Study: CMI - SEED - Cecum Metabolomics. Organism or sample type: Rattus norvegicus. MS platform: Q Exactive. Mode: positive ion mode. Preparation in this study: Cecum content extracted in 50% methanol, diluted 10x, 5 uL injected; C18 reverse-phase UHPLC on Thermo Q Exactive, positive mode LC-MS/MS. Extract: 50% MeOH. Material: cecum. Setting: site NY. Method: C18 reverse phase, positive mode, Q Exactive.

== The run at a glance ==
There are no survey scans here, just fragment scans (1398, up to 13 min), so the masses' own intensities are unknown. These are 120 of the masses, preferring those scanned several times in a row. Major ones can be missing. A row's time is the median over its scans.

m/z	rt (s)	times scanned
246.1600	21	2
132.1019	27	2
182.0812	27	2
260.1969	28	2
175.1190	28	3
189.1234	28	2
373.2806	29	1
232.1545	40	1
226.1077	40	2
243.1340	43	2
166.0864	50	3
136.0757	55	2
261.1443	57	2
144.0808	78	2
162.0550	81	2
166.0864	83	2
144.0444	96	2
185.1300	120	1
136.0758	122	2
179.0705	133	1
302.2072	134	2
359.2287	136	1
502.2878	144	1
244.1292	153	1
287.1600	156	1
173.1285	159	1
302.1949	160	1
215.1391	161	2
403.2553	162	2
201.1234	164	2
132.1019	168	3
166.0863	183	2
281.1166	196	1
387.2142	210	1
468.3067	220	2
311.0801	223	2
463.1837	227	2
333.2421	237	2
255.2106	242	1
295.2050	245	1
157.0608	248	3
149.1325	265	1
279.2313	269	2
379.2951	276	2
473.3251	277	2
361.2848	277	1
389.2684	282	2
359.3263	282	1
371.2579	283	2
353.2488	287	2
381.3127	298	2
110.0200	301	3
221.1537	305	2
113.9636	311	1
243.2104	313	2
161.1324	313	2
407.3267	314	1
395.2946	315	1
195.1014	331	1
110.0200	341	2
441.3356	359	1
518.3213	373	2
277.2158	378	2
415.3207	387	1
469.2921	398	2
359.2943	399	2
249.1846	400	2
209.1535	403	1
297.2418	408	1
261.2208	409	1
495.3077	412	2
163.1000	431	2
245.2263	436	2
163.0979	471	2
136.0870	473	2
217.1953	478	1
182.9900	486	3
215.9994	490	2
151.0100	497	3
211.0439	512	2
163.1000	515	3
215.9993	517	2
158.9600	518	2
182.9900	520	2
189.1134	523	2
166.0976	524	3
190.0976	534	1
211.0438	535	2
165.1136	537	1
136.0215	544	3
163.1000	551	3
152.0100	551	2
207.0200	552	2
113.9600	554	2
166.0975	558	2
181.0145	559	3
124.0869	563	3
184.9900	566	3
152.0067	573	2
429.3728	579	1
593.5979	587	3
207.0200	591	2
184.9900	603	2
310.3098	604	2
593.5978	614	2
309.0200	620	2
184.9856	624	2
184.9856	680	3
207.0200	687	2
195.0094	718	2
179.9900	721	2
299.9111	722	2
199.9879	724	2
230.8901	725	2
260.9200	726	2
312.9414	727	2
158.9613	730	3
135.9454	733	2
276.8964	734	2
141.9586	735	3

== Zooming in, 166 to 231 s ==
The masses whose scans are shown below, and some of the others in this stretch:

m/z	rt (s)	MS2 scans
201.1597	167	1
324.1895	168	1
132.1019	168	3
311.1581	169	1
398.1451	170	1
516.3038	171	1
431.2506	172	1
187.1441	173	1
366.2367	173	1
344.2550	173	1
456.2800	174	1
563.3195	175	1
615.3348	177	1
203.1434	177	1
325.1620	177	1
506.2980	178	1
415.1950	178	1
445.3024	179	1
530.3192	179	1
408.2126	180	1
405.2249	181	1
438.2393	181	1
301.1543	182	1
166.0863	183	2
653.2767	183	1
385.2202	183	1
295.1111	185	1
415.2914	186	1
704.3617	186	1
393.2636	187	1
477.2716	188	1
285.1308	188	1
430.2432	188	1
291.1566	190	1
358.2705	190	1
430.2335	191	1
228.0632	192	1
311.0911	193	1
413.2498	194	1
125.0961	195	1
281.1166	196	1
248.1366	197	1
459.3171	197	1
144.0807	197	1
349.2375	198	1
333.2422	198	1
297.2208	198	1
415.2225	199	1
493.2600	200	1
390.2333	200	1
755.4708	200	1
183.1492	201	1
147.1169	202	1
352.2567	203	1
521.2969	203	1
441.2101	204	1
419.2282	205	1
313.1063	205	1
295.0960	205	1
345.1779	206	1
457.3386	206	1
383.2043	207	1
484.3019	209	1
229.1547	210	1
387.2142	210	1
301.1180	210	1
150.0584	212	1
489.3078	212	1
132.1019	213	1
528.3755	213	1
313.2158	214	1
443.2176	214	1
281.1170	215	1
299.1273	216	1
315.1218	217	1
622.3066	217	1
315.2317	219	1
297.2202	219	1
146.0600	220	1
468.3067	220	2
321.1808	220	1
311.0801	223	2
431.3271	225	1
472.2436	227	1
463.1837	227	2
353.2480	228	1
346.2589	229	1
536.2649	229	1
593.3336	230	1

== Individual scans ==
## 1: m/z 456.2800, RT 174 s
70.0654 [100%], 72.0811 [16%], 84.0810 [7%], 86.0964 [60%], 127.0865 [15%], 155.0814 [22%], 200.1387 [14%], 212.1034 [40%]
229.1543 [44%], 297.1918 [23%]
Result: Likely formula C21H37N5O6 ([M+H]+, ion C21H38N5O6+). Likely class: Polypeptides.
Fragment ions: 70.0654 C4H8N+ | 72.0811 C4H10N+ | 84.0810 C5H10N+ | 86.0964 C5H12N+ | 127.0865 C6H11N2O+ | 155.0814 C7H11N2O2+ | 200.1387 C9H18N3O2+ | 212.1034 C9H14N3O3+ | 229.1543 C11H21N2O3+ | 297.1918 C14H25N4O3+

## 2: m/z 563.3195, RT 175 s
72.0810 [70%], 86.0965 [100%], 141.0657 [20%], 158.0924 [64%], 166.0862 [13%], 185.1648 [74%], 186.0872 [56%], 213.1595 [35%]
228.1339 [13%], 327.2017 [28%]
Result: Likely formula C27H42N6O7 ([M+H]+, ion C27H43N6O7+).
Fragment ions: 72.0810 C4H10N+ | 86.0965 C5H12N+ | 141.0657 C6H9N2O2+ | 158.0924 C6H12N3O2+ | 166.0862 C9H12NO2+ | 185.1648 C10H21N2O+ | 186.0872 C7H12N3O3+ | 213.1595 C11H21N2O2+ | 228.1339 C10H18N3O3+ | 327.2017 C15H27N4O4+

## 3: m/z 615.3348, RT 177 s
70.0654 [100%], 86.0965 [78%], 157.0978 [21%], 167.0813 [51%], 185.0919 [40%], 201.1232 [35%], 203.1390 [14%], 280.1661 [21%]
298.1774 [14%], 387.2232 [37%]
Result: Likely formula C27H46N6O10 ([M+H]+, ion C27H47N6O10+).
Fragment ions: 70.0654 C4H8N+ | 86.0965 C5H12N+ | 157.0978 C7H13N2O2+ | 167.0813 C8H11N2O2+ | 185.0919 C8H13N2O3+ | 201.1232 C9H17N2O3+ | 203.1390 C9H19N2O3+ | 280.1661 C14H22N3O3+

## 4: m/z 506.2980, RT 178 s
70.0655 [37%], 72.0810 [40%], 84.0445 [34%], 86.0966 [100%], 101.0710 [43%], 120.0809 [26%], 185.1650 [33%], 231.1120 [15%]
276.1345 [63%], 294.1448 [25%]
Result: Likely formula C25H39N5O6 ([M+H]+, ion C25H40N5O6+). Likely class: Polypeptides.
Fragment ions: 70.0655 C4H8N+ | 72.0810 C4H10N+ | 84.0445 C4H6NO+ | 86.0966 C5H12N+ | 101.0710 C4H9N2O+ | 120.0809 C8H10N+ | 185.1650 C10H21N2O+ | 231.1120 C13H15N2O2+ | 276.1345 C14H18N3O3+ | 294.1448 C14H20N3O4+
Ranked candidates for C25H39N5O6 [M+H]+: 20% CCC(C)C(N)C(=O)NC(C(=O)NC(CCC(N)=O)C(=O)NC(Cc1ccccc1)C(=O)O)C(C)C (in silico) | 80% not listed

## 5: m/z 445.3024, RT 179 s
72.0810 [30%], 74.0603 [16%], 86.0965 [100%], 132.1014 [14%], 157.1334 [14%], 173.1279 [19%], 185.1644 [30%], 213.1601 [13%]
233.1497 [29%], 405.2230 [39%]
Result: Likely formula C21H40N4O6 ([M+H]+, ion C21H41N4O6+).
Fragment ions: 72.0810 C4H10N+ | 74.0603 C3H8NO+ | 86.0965 C5H12N+ | 132.1014 C6H14NO2+ | 157.1334 C8H17N2O+ | 173.1279 C8H17N2O2+ | 185.1644 C10H21N2O+ | 213.1601 C11H21N2O2+ | 233.1497 C10H21N2O4+

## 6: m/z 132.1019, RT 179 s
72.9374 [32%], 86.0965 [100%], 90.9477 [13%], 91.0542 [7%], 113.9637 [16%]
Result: Likely formula C6H13NO2 ([M+H]+, ion C6H14NO2+).
Fragment ions: 86.0965 C5H12N+
Ranked candidates for C6H13NO2 [M+H]+: 48% Isoleucine, CCC(C)C(N)C(=O)O | 6% Leucine, CC(C)CC(N)C(=O)O | 46% not listed

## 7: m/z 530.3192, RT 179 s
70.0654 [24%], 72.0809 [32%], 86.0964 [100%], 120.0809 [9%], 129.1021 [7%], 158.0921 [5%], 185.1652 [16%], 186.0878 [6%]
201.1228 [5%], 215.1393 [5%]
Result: Likely formula C24H43N5O8 ([M+H]+, ion C24H44N5O8+).
Fragment ions: 70.0654 C4H8N+ | 72.0809 C4H10N+ | 86.0964 C5H12N+ | 120.0809 C8H10N+ | 129.1021 C6H13N2O+ | 158.0921 C6H12N3O2+ | 185.1652 C10H21N2O+ | 186.0878 C7H12N3O3+ | 201.1228 C9H17N2O3+ | 215.1393 C10H19N2O3+

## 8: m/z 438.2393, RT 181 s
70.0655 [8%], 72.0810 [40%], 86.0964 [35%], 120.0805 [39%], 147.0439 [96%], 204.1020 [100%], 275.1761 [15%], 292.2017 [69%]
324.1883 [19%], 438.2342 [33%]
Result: Level 3: C25H31N3O4 | [M+H]+ | Dicoumaroyl Spermidine or isomer | O=C(C=Cc1ccc(O)cc1)NCCCCNCCCNC(=O)C=Cc1ccc(O)cc1.
Fragment ions: 72.0810 C4H10N+ | 147.0439 C9H7O2+ | 204.1020 C12H14NO2+ | 275.1761 C16H23N2O2+ | 292.2017 C16H26N3O2+ | 438.2342 precursor

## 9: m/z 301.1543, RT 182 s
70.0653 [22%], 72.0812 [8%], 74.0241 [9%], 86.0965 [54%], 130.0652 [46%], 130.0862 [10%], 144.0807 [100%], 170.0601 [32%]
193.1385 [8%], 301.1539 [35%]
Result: Composition C17H21N2O3+; not identified further.
Fragment ions: 70.0653 C4H8N+ | 72.0812 C4H10N+ | 74.0241 C2H4NO2+ | 86.0965 C5H12N+ | 130.0652 C9H8N+ | 130.0862 C6H12NO2+ | 144.0807 C10H10N+ | 170.0601 C11H8NO+ | 301.1539 precursor

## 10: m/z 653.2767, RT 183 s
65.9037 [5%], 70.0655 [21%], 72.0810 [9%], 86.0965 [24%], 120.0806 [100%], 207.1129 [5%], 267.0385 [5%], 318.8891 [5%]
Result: Composition C28H41N6O12+; not identified further. This scan alone may not settle the call.
Fragment ions: 70.0655 C4H8N+ | 72.0810 C4H10N+ | 86.0965 C5H12N+ | 120.0806 C8H10N+ | 207.1129 C11H15N2O2+

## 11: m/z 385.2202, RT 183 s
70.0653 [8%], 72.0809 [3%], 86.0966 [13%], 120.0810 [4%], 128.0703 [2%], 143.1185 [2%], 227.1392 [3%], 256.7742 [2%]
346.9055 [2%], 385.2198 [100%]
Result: Low-mass fragments fit 143.1185 C7H15N2O+, 120.0810 C8H10N+, 86.0966 C5H12N+, 72.0809 C4H10N+, 70.0653 C4H8N+. Often a marker: 120.0810 (phenylalanine immonium), 86.0966 (leucine or isoleucine immonium), 70.0653 (proline immonium); isomers are possible.

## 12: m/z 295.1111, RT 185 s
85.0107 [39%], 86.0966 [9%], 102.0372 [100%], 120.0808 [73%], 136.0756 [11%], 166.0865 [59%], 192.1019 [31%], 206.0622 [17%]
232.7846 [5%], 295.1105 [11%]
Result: Likely formula C14H18N2O3S ([M+H]+, ion C14H19N2O3S+).
Fragment ions: 85.0107 C4H5S+ | 86.0966 C5H12N+ | 102.0372 C4H8NS+ | 120.0808 C8H10N+ | 136.0756 C8H10NO+ | 166.0865 C9H12NO2+ | 192.1019 C11H14NO2+ | 295.1105 precursor
Ranked candidates for C14H18N2O3S [M+H]+: 20% CC1NC(C(=O)NC(Cc2ccccc2)C(=O)O)CS1 | 80% not listed

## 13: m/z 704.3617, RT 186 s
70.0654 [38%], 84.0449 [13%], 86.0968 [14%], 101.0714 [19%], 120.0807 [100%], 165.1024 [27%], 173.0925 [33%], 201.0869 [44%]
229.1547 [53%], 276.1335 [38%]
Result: Likely formula C33H49N7O10 ([M+H]+, ion C33H50N7O10+). Likely class: Polypeptides.
Fragment ions: 70.0654 C4H8N+ | 84.0449 C4H6NO+ | 86.0968 C5H12N+ | 101.0714 C4H9N2O+ | 120.0807 C8H10N+ | 165.1024 C9H13N2O+ | 173.0925 C7H13N2O3+ | 201.0869 C8H13N2O4+ | 229.1547 C11H21N2O3+ | 276.1335 C14H18N3O3+

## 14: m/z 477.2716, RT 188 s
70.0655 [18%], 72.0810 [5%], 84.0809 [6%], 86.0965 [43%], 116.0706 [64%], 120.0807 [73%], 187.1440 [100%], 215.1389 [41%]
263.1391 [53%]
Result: Likely formula C24H36N4O6 ([M+H]+, ion C24H37N4O6+).
Fragment ions: 70.0655 C4H8N+ | 72.0810 C4H10N+ | 84.0809 C5H10N+ | 86.0965 C5H12N+ | 116.0706 C5H10NO2+ | 120.0807 C8H10N+ | 187.1440 C9H19N2O2+ | 215.1389 C10H19N2O3+ | 263.1391 C14H19N2O3+
Ranked candidates for C24H36N4O6 [M+H]+: 19% CCC(C)C(NC(=O)C(N)C(C)O)C(=O)NC(Cc1ccccc1)C(=O)N1CCCC1C(=O)O (in silico) | 3% CC(C)CC(NC(=O)C(N)C(C)O)C(=O)NC(Cc1ccccc1)C(=O)N1CCCC1C(=O)O (in silico) | 78% not listed

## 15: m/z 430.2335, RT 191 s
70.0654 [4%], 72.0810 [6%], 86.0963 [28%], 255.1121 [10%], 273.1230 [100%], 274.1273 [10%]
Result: Low-mass fragments fit 86.0963 C5H12N+, 72.0810 C4H10N+. Often a marker: 86.0963 (leucine or isoleucine immonium); isomers are possible.

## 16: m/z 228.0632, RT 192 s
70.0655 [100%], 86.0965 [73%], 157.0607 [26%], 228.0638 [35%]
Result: Likely formula C11H11NO3 ([M+Na]+, ion C11H11NNaO3+). Another ion of the same compound would help confirm this.
Fragment ions: 70.0655 C4H8N+ | 228.0638 precursor

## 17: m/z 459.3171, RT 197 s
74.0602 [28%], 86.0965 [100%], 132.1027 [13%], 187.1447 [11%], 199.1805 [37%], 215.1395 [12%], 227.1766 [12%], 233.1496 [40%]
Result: Likely formula C22H42N4O6 ([M+H]+, ion C22H43N4O6+).
Fragment ions: 74.0602 C3H8NO+ | 86.0965 C5H12N+ | 132.1027 C6H14NO2+ | 187.1447 C9H19N2O2+ | 199.1805 C11H23N2O+ | 215.1395 C10H19N2O3+ | 233.1496 C10H21N2O4+

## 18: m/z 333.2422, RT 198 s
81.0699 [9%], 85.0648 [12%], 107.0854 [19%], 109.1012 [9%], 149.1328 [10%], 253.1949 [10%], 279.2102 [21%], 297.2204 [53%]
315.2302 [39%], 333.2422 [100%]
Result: Tentatively Alfaxalone, CC(=O)C1CCC2C3CCC4CC(O)CCC4(C)C3C(=O)CC12C or a related isomer (C21H32O3, [M+H]+).
Fragment ions: 81.0699 C6H9+ | 85.0648 C5H9O+ | 107.0854 C8H11+ | 109.1012 C8H13+ | 149.1328 C11H17+ | 253.1949 C19H25+ | 279.2102 C21H27+ | 297.2204 C21H29O+ | 333.2422 precursor
Ranked candidates for C21H32O3 [M+H]+: 46% Alfaxalone, CC(=O)C1CCC2C3CCC4CC(O)CCC4(C)C3C(=O)CC12C | 7% CC(=O)C1CCC2C3CCC4CC(O)CCC4(C)C3C3OC3C12C | 5% CC(=O)C1CCC2C3CCC4CC(O)CCC4(C)C34OC4CC12C | 5% CC1OC2C(=O)C3C(CCC4CC(O)CCC43C)C3CCC1C23C | 5% CC(=O)C1CCC2C3CCC4CCC(O)CC4(C)C3C(=O)CC12C | 32% not listed

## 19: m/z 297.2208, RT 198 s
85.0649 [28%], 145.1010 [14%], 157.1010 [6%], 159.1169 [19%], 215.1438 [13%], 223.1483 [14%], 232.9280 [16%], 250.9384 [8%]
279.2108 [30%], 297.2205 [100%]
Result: Elutes with scan 18, and the two masses fit one molecule, C21H32O3, as [M+H]+ there and [M+H-2H2O]+ here. Without that clue: Losses from the precursor: H2O to 279.2108. Low-mass fragments fit 159.1169 C12H15+, 157.1010 C12H13+, 145.1010 C11H13+, 85.0649 C5H9O+.

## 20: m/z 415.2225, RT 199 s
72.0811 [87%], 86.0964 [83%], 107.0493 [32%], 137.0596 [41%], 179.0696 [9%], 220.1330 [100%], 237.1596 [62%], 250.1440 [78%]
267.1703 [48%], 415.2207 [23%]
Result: Likely formula C23H30N2O5 ([M+H]+, ion C23H31N2O5+).
Fragment ions: 72.0811 C4H10N+ | 86.0964 C5H12N+ | 107.0493 C7H7O+ | 137.0596 C8H9O2+ | 179.0696 C10H11O3+ | 220.1330 C13H18NO2+ | 237.1596 C13H21N2O2+ | 250.1440 C14H20NO3+ | 267.1703 C14H23N2O3+ | 415.2207 precursor
Ranked candidates for C23H30N2O5 [M+H]+: 21% COc1cc(CCC(=O)NCCCCNC(=O)CCc2ccc(O)cc2)ccc1O (in silico) | 79% not listed

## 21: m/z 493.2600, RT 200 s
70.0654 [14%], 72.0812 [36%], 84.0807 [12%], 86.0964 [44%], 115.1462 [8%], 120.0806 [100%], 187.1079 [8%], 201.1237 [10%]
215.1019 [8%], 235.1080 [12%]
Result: Low-mass fragments fit 120.0806 C8H10N+, 86.0964 C5H12N+, 84.0807 C5H10N+, 72.0812 C4H10N+, 70.0654 C4H8N+. Often a marker: 120.0806 (phenylalanine immonium), 86.0964 (leucine or isoleucine immonium); isomers are possible. Formula candidates: C18H41N2O13+ 0.12.

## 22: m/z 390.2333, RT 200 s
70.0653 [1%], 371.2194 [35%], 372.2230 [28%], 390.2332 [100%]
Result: [M+Na]+ of C21H34O5; best candidate, uncertain: Arbaprostil, CCCCCC(C)(O)C=CC1C(O)CC(=O)C1CC=CCCCC(=O)O. What was isolated is the M+1 isotope of that ion.

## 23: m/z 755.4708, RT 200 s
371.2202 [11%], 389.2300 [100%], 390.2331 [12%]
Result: Composition C42H68NaO10+; not identified further.
Fragment ions: 389.2300 C21H34NaO5+

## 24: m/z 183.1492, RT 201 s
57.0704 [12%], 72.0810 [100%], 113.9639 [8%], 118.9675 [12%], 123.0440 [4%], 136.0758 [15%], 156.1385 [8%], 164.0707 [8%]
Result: Composition C10H19N2O+; not identified further.
Fragment ions: 57.0704 C4H9+ | 72.0810 C4H10N+ | 156.1385 C9H18NO+

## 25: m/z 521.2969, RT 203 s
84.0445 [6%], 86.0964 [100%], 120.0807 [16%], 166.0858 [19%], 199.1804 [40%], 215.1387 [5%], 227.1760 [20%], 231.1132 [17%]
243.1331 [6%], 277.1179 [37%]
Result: Likely formula C26H40N4O7 ([M+H]+, ion C26H41N4O7+).
Fragment ions: 84.0445 C4H6NO+ | 86.0964 C5H12N+ | 120.0807 C8H10N+ | 166.0858 C9H12NO2+ | 199.1804 C11H23N2O+ | 215.1387 C10H19N2O3+ | 227.1760 C12H23N2O2+ | 231.1132 C13H15N2O2+ | 243.1331 C11H19N2O4+ | 277.1179 C14H17N2O4+
Ranked candidates for C26H40N4O7 [M+H]+: 11% CCC(C)C(N)C(=O)NC(C(=O)NC(CCC(=O)O)C(=O)NC(Cc1ccccc1)C(=O)O)C(C)CC (in silico) | 4% CCC(C)C(N)C(=O)NC(CC(C)C)C(=O)NC(CCC(=O)O)C(=O)NC(Cc1ccccc1)C(=O)O (in silico) | 4% CCC(C)C(NC(=O)C(N)CC(C)C)C(=O)NC(CCC(=O)O)C(=O)NC(Cc1ccccc1)C(=O)O (in silico) | 81% not listed

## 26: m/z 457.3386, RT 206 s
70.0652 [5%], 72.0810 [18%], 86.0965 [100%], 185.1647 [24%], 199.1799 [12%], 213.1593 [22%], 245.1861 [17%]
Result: Likely formula C23H44N4O5 ([M+H]+, ion C23H45N4O5+).
Fragment ions: 70.0652 C4H8N+ | 72.0810 C4H10N+ | 86.0965 C5H12N+ | 185.1647 C10H21N2O+ | 199.1799 C11H23N2O+ | 213.1593 C11H21N2O2+ | 245.1861 C12H25N2O3+

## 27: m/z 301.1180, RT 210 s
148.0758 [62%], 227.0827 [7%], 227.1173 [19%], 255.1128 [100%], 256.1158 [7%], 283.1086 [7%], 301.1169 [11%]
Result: Likely formula C16H16N2O4 ([M+H]+, ion C16H17N2O4+).
Fragment ions: 148.0758 C9H10NO+ | 227.1173 C14H15N2O+ | 255.1128 C15H15N2O2+ | 283.1086 C16H15N2O3+ | 301.1169 precursor

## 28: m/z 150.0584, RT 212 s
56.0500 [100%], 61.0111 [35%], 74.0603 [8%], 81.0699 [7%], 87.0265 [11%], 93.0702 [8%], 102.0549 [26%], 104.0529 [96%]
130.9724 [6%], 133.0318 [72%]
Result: Putatively Methionine (C5H11NO2S, [M+H]+): OC(=O)C(N)CCSC.
Fragment ions: 56.0500 C3H6N+ | 61.0111 C2H5S+ | 74.0603 C3H8NO+ | 87.0265 C4H7S+ | 102.0549 C4H8NO2+ | 104.0529 C4H10NS+ | 133.0318 C5H9O2S+

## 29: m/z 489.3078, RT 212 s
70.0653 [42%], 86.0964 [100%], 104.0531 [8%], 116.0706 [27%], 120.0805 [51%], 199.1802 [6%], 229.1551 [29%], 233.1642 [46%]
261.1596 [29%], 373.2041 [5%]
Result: Likely formula C26H40N4O5 ([M+H]+, ion C26H41N4O5+).
Fragment ions: 70.0653 C4H8N+ | 86.0964 C5H12N+ | 116.0706 C5H10NO2+ | 120.0805 C8H10N+ | 199.1802 C11H23N2O+ | 229.1551 C11H21N2O3+ | 233.1642 C14H21N2O+ | 261.1596 C15H21N2O2+
Ranked candidates for C26H40N4O5 [M+H]+: 9% CCC(C)C(N)C(=O)NC(Cc1ccccc1)C(=O)NC(C(=O)N1CCCC1C(=O)O)C(C)CC (in silico) | 3% CCC(C)C(N)C(=O)NC(Cc1ccccc1)C(=O)NC(CC(C)C)C(=O)N1CCCC1C(=O)O (in silico) | 3% CCC(C)C(NC(=O)C(Cc1ccccc1)NC(=O)C(N)CC(C)C)C(=O)N1CCCC1C(=O)O (in silico) | 85% not listed

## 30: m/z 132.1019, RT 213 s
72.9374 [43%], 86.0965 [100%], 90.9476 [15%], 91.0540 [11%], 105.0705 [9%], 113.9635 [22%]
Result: Likely formula C6H13NO2 ([M+H]+, ion C6H14NO2+). Likely class: Carboxylic acids and derivatives.
Fragment ions: 86.0965 C5H12N+
Ranked candidates for C6H13NO2 [M+H]+: 49% Leucine, CC(C)CC(N)C(=O)O | 6% Isoleucine, CCC(C)C(N)C(=O)O | 45% not listed

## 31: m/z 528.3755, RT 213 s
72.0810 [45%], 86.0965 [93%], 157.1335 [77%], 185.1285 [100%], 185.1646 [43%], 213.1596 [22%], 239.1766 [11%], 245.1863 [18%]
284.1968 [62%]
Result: Likely formula C26H49N5O6 ([M+H]+, ion C26H50N5O6+).
Fragment ions: 72.0810 C4H10N+ | 86.0965 C5H12N+ | 157.1335 C8H17N2O+ | 185.1285 C9H17N2O2+ | 185.1646 C10H21N2O+ | 213.1596 C11H21N2O2+ | 245.1863 C12H25N2O3+ | 284.1968 C14H26N3O3+

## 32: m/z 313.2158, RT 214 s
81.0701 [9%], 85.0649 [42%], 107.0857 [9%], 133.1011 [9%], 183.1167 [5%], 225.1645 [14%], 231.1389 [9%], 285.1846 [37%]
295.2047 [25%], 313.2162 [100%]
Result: Composition C21H29O2+; not identified further.
Fragment ions: 81.0701 C6H9+ | 85.0649 C5H9O+ | 107.0857 C8H11+ | 133.1011 C10H13+ | 183.1167 C14H15+ | 225.1645 C17H21+ | 231.1389 C15H19O2+ | 285.1846 C19H25O2+ | 295.2047 C21H27O+ | 313.2162 precursor

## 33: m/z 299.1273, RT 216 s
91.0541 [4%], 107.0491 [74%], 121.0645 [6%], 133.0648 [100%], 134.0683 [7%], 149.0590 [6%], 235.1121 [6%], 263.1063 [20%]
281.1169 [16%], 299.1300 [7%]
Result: [M+H]+ of Enterolactone (C18H18O4); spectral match. O=C1OCC(Cc2cccc(O)c2)C1Cc1cccc(O)c1.
Fragment ions: 107.0491 C7H7O+ (piece *Cc1cccc(O)c1) | 121.0645 C8H9O+ | 133.0648 C9H9O+ | 149.0590 C9H9O2+ | 235.1121 C17H15O+ | 263.1063 C18H15O2+ | 281.1169 C18H17O3+ | 299.1300 precursor

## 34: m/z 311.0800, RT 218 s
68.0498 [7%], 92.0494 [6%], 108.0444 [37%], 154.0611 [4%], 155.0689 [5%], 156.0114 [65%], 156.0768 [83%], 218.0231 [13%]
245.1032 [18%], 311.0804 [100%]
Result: Neutral formula C12H14N4O4S ([M+H]+); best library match Sulfadimethoxine, SMILES COc1cc(NS(=O)(=O)c2ccc(N)cc2)nc(OC)n1. The isomer Sulfadoxine (COc1ncnc(NS(=O)(=O)c2ccc(N)cc2)c1OC) fits about as well.
Fragment ions: 92.0494 C6H6N+ | 108.0444 C6H6NO+ | 154.0611 C6H8N3O2+ | 156.0114 C6H6NO2S+ | 156.0768 C6H10N3O2+ | 218.0231 C6H8N3O4S+ | 245.1032 C12H13N4O2+ | 311.0804 precursor

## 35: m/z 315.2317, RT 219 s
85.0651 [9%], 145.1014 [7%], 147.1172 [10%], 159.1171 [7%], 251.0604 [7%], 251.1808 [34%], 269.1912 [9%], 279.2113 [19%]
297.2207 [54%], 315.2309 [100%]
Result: Composition C21H31O2+; not identified further. Likely class: Steroids and steroid derivatives.
Fragment ions: 85.0651 C5H9O+ | 145.1014 C11H13+ | 147.1172 C11H15+ | 159.1171 C12H15+ | 269.1912 C19H25O+ | 279.2113 C21H27+ | 297.2207 C21H29O+ | 315.2309 precursor
Ranked candidates: 16% 16-Dehydropregnenolone, CC(=O)C1=CCC2C3CC=C4CC(O)CCC4(C)C3CCC12C as [M+H]+ | 8% Alfaxalone, CC(=O)C1CCC2C3CCC4CC(O)CCC4(C)C3C(=O)CC12C as [M+H-H2O]+ | 76% not listed

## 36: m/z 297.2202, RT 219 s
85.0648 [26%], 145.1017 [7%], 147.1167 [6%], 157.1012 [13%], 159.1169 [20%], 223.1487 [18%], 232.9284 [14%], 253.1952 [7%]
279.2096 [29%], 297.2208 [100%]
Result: Composition C21H29O+; not identified further. Likely class: Steroids and steroid derivatives.
Fragment ions: 85.0648 C5H9O+ | 145.1017 C11H13+ | 147.1167 C11H15+ | 157.1012 C12H13+ | 159.1169 C12H15+ | 223.1487 C17H19+ | 253.1952 C19H25+ | 279.2096 C21H27+ | 297.2208 precursor

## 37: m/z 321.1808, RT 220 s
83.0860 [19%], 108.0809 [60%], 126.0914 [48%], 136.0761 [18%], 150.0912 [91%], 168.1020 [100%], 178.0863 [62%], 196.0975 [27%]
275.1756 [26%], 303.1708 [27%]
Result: Likely formula C17H24N2O4 ([M+H]+, ion C17H25N2O4+).
Fragment ions: 83.0860 C6H11+ | 108.0809 C7H10N+ | 126.0914 C7H12NO+ | 136.0761 C8H10NO+ | 150.0912 C9H12NO+ | 168.1020 C9H14NO2+ | 178.0863 C10H12NO2+ | 196.0975 C10H14NO3+ | 275.1756 C16H23N2O2+ | 303.1708 C17H23N2O3+

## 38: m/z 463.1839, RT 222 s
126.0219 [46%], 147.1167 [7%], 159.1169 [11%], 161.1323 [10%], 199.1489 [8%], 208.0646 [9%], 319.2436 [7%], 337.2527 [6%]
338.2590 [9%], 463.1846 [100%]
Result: [M+Na]+ of C24H28N2O6; best candidate, uncertain: Diferuloyl putrescine, COc1cc(C=CC(=O)NCCCCNC(=O)C=Cc2ccc(O)c(OC)c2)ccc1O. Likely class: Cinnamic acids and derivatives. Another ion of the same compound would help confirm this.
Fragment ions: 147.1167 C11H15+ | 159.1169 C12H15+ | 161.1323 C12H17+ | 199.1489 C15H19+ | 463.1846 precursor

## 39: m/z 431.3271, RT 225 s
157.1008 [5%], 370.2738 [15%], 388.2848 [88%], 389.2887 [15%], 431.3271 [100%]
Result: Best formula C26H42N2O3 as [M+H]+; not identified further.
Fragment ions: 157.1008 C12H13+ | 370.2738 C24H36NO2+ | 388.2848 C24H38NO3+ | 431.3271 precursor

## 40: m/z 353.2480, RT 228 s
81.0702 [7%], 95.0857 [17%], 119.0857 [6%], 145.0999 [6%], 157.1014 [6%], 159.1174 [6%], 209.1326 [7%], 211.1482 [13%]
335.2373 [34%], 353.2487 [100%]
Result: Composition C24H33O2+; not identified further.
Fragment ions: 81.0702 C6H9+ | 95.0857 C7H11+ | 119.0857 C9H11+ | 157.1014 C12H13+ | 159.1174 C12H15+ | 209.1326 C16H17+ | 211.1482 C16H19+ | 335.2373 C24H31O+ | 353.2487 precursor

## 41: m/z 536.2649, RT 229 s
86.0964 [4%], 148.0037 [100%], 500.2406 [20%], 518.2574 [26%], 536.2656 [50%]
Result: Likely formula C26H43NO7S ([M+Na]+, ion C26H43NNaO7S+). Likely class: Steroids and steroid derivatives.
Fragment ions: 86.0964 C5H12N+ | 536.2656 precursor
Ranked candidates for C26H43NO7S [M+Na]+: 11% 7-oxo-taurodeoxycholate, CC(CCC(=O)NCCS(=O)(=O)O)C1CCC2C3C(=O)CC4CC(O)CCC4(C)C3CC(O)C12C | 89% not listed

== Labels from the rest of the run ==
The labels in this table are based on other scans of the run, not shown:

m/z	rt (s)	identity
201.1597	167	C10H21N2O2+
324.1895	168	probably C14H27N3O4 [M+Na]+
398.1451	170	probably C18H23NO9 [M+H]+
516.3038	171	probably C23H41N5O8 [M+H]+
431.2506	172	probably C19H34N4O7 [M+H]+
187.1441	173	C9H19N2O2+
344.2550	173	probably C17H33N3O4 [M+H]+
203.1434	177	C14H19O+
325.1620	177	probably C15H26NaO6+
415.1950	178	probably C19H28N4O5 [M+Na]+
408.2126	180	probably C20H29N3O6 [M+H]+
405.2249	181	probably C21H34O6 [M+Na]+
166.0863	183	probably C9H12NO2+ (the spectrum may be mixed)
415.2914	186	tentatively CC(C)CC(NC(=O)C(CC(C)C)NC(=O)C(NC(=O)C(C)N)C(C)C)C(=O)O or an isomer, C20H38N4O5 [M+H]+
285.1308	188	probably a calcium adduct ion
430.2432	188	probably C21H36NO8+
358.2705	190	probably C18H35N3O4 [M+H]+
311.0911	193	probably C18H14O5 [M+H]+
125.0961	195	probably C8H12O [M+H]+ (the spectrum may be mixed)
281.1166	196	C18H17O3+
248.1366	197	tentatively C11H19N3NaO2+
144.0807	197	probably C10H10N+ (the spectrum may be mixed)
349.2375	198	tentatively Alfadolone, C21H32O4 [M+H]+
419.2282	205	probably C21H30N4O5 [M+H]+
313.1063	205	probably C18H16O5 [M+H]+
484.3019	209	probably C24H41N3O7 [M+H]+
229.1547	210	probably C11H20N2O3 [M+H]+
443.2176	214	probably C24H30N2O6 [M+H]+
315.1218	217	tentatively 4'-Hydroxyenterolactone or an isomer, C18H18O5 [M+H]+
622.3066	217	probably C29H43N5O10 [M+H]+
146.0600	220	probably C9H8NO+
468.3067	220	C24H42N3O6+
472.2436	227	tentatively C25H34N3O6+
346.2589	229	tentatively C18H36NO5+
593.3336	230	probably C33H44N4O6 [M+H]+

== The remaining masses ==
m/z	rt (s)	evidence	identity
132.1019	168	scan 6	probably C6H13NO2 [M+H]+
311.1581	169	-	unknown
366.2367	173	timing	probably [M+Na]+ of the molecule that gives 344.2550 (C17H33N3O4)
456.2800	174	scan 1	probably C21H37N5O6 [M+H]+
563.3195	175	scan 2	probably C27H42N6O7 [M+H]+
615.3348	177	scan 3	probably C27H46N6O10 [M+H]+
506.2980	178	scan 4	probably C25H39N5O6 [M+H]+
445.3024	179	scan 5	probably C21H40N4O6 [M+H]+
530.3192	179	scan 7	probably C24H43N5O8 [M+H]+
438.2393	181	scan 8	tentatively Dicoumaroyl Spermidine or an isomer, C25H31N3O4 [M+H]+
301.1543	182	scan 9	C17H21N2O3+
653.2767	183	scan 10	probably C28H41N6O12+
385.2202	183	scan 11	unknown
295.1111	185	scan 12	probably C14H18N2O3S [M+H]+
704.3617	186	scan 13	probably C33H49N7O10 [M+H]+
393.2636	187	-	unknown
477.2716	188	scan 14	probably C24H36N4O6 [M+H]+
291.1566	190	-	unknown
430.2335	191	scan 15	unknown
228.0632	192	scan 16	probably C11H11NO3 [M+Na]+
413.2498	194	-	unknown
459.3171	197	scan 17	probably C22H42N4O6 [M+H]+
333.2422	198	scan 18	tentatively Alfaxalone or an isomer, C21H32O3 [M+H]+
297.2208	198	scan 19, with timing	probably [M+H-2H2O]+ of the molecule that gives 333.2422 (tentatively Alfaxalone or an isomer)
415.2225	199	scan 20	probably C23H30N2O5 [M+H]+
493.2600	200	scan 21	unknown
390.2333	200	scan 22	perhaps an isotope peak of C21H34NaO5+
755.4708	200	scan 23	C42H68NaO10+
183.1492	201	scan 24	C10H19N2O+
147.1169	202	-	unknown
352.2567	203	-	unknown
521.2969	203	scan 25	probably C26H40N4O7 [M+H]+
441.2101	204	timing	probably [M+Na]+ of the molecule that gives 419.2282 (C21H30N4O5)
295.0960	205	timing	probably [M+H-H2O]+ of the molecule that gives 313.1063 (C18H16O5)
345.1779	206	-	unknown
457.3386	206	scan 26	probably C23H44N4O5 [M+H]+
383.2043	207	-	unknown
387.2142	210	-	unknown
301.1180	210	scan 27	probably C16H16N2O4 [M+H]+
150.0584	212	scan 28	putatively Methionine, C5H11NO2S [M+H]+
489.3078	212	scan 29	probably C26H40N4O5 [M+H]+
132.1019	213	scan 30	probably C6H13NO2 [M+H]+
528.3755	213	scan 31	probably C26H49N5O6 [M+H]+
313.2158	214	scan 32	C21H29O2+
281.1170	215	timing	probably [M+H-H2O]+ of the molecule that gives 299.1273 (putatively Enterolactone)
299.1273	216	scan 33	putatively Enterolactone, C18H18O4 [M+H]+
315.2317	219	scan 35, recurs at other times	C21H31O2+ (perhaps background, or a peak's tail)
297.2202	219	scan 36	C21H29O+
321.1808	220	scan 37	probably C17H24N2O4 [M+H]+
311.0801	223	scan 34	putatively Sulfadimethoxine or an isomer, C12H14N4O4S [M+H]+, often an added standard
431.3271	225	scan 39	probably C26H42N2O3 [M+H]+
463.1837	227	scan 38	tentatively Diferuloyl putrescine, C24H28N2O6 [M+Na]+
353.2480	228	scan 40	C24H33O2+
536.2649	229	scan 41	probably C26H43NO7S [M+Na]+

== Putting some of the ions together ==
- At 173 s, 2 masses probably come from one molecule, C17H33N3O4: 344.2550 [M+H]+ and 366.2367 [M+Na]+.
- At 198 s, 2 masses probably come from one molecule, tentatively Alfaxalone or an isomer (C21H32O3): 333.2422 [M+H]+ and 297.2208 [M+H-2H2O]+.
- At 205 s, 2 masses probably come from one molecule, C21H30N4O5: 419.2282 [M+H]+ and 441.2101 [M+Na]+.
- At 205 s, 2 masses probably come from one molecule, C18H16O5: 313.1063 [M+H]+ and 295.0960 [M+H-H2O]+.
- At 216 s, 2 masses probably come from one molecule, putatively Enterolactone (C18H18O4): 299.1273 [M+H]+ and 281.1170 [M+H-H2O]+.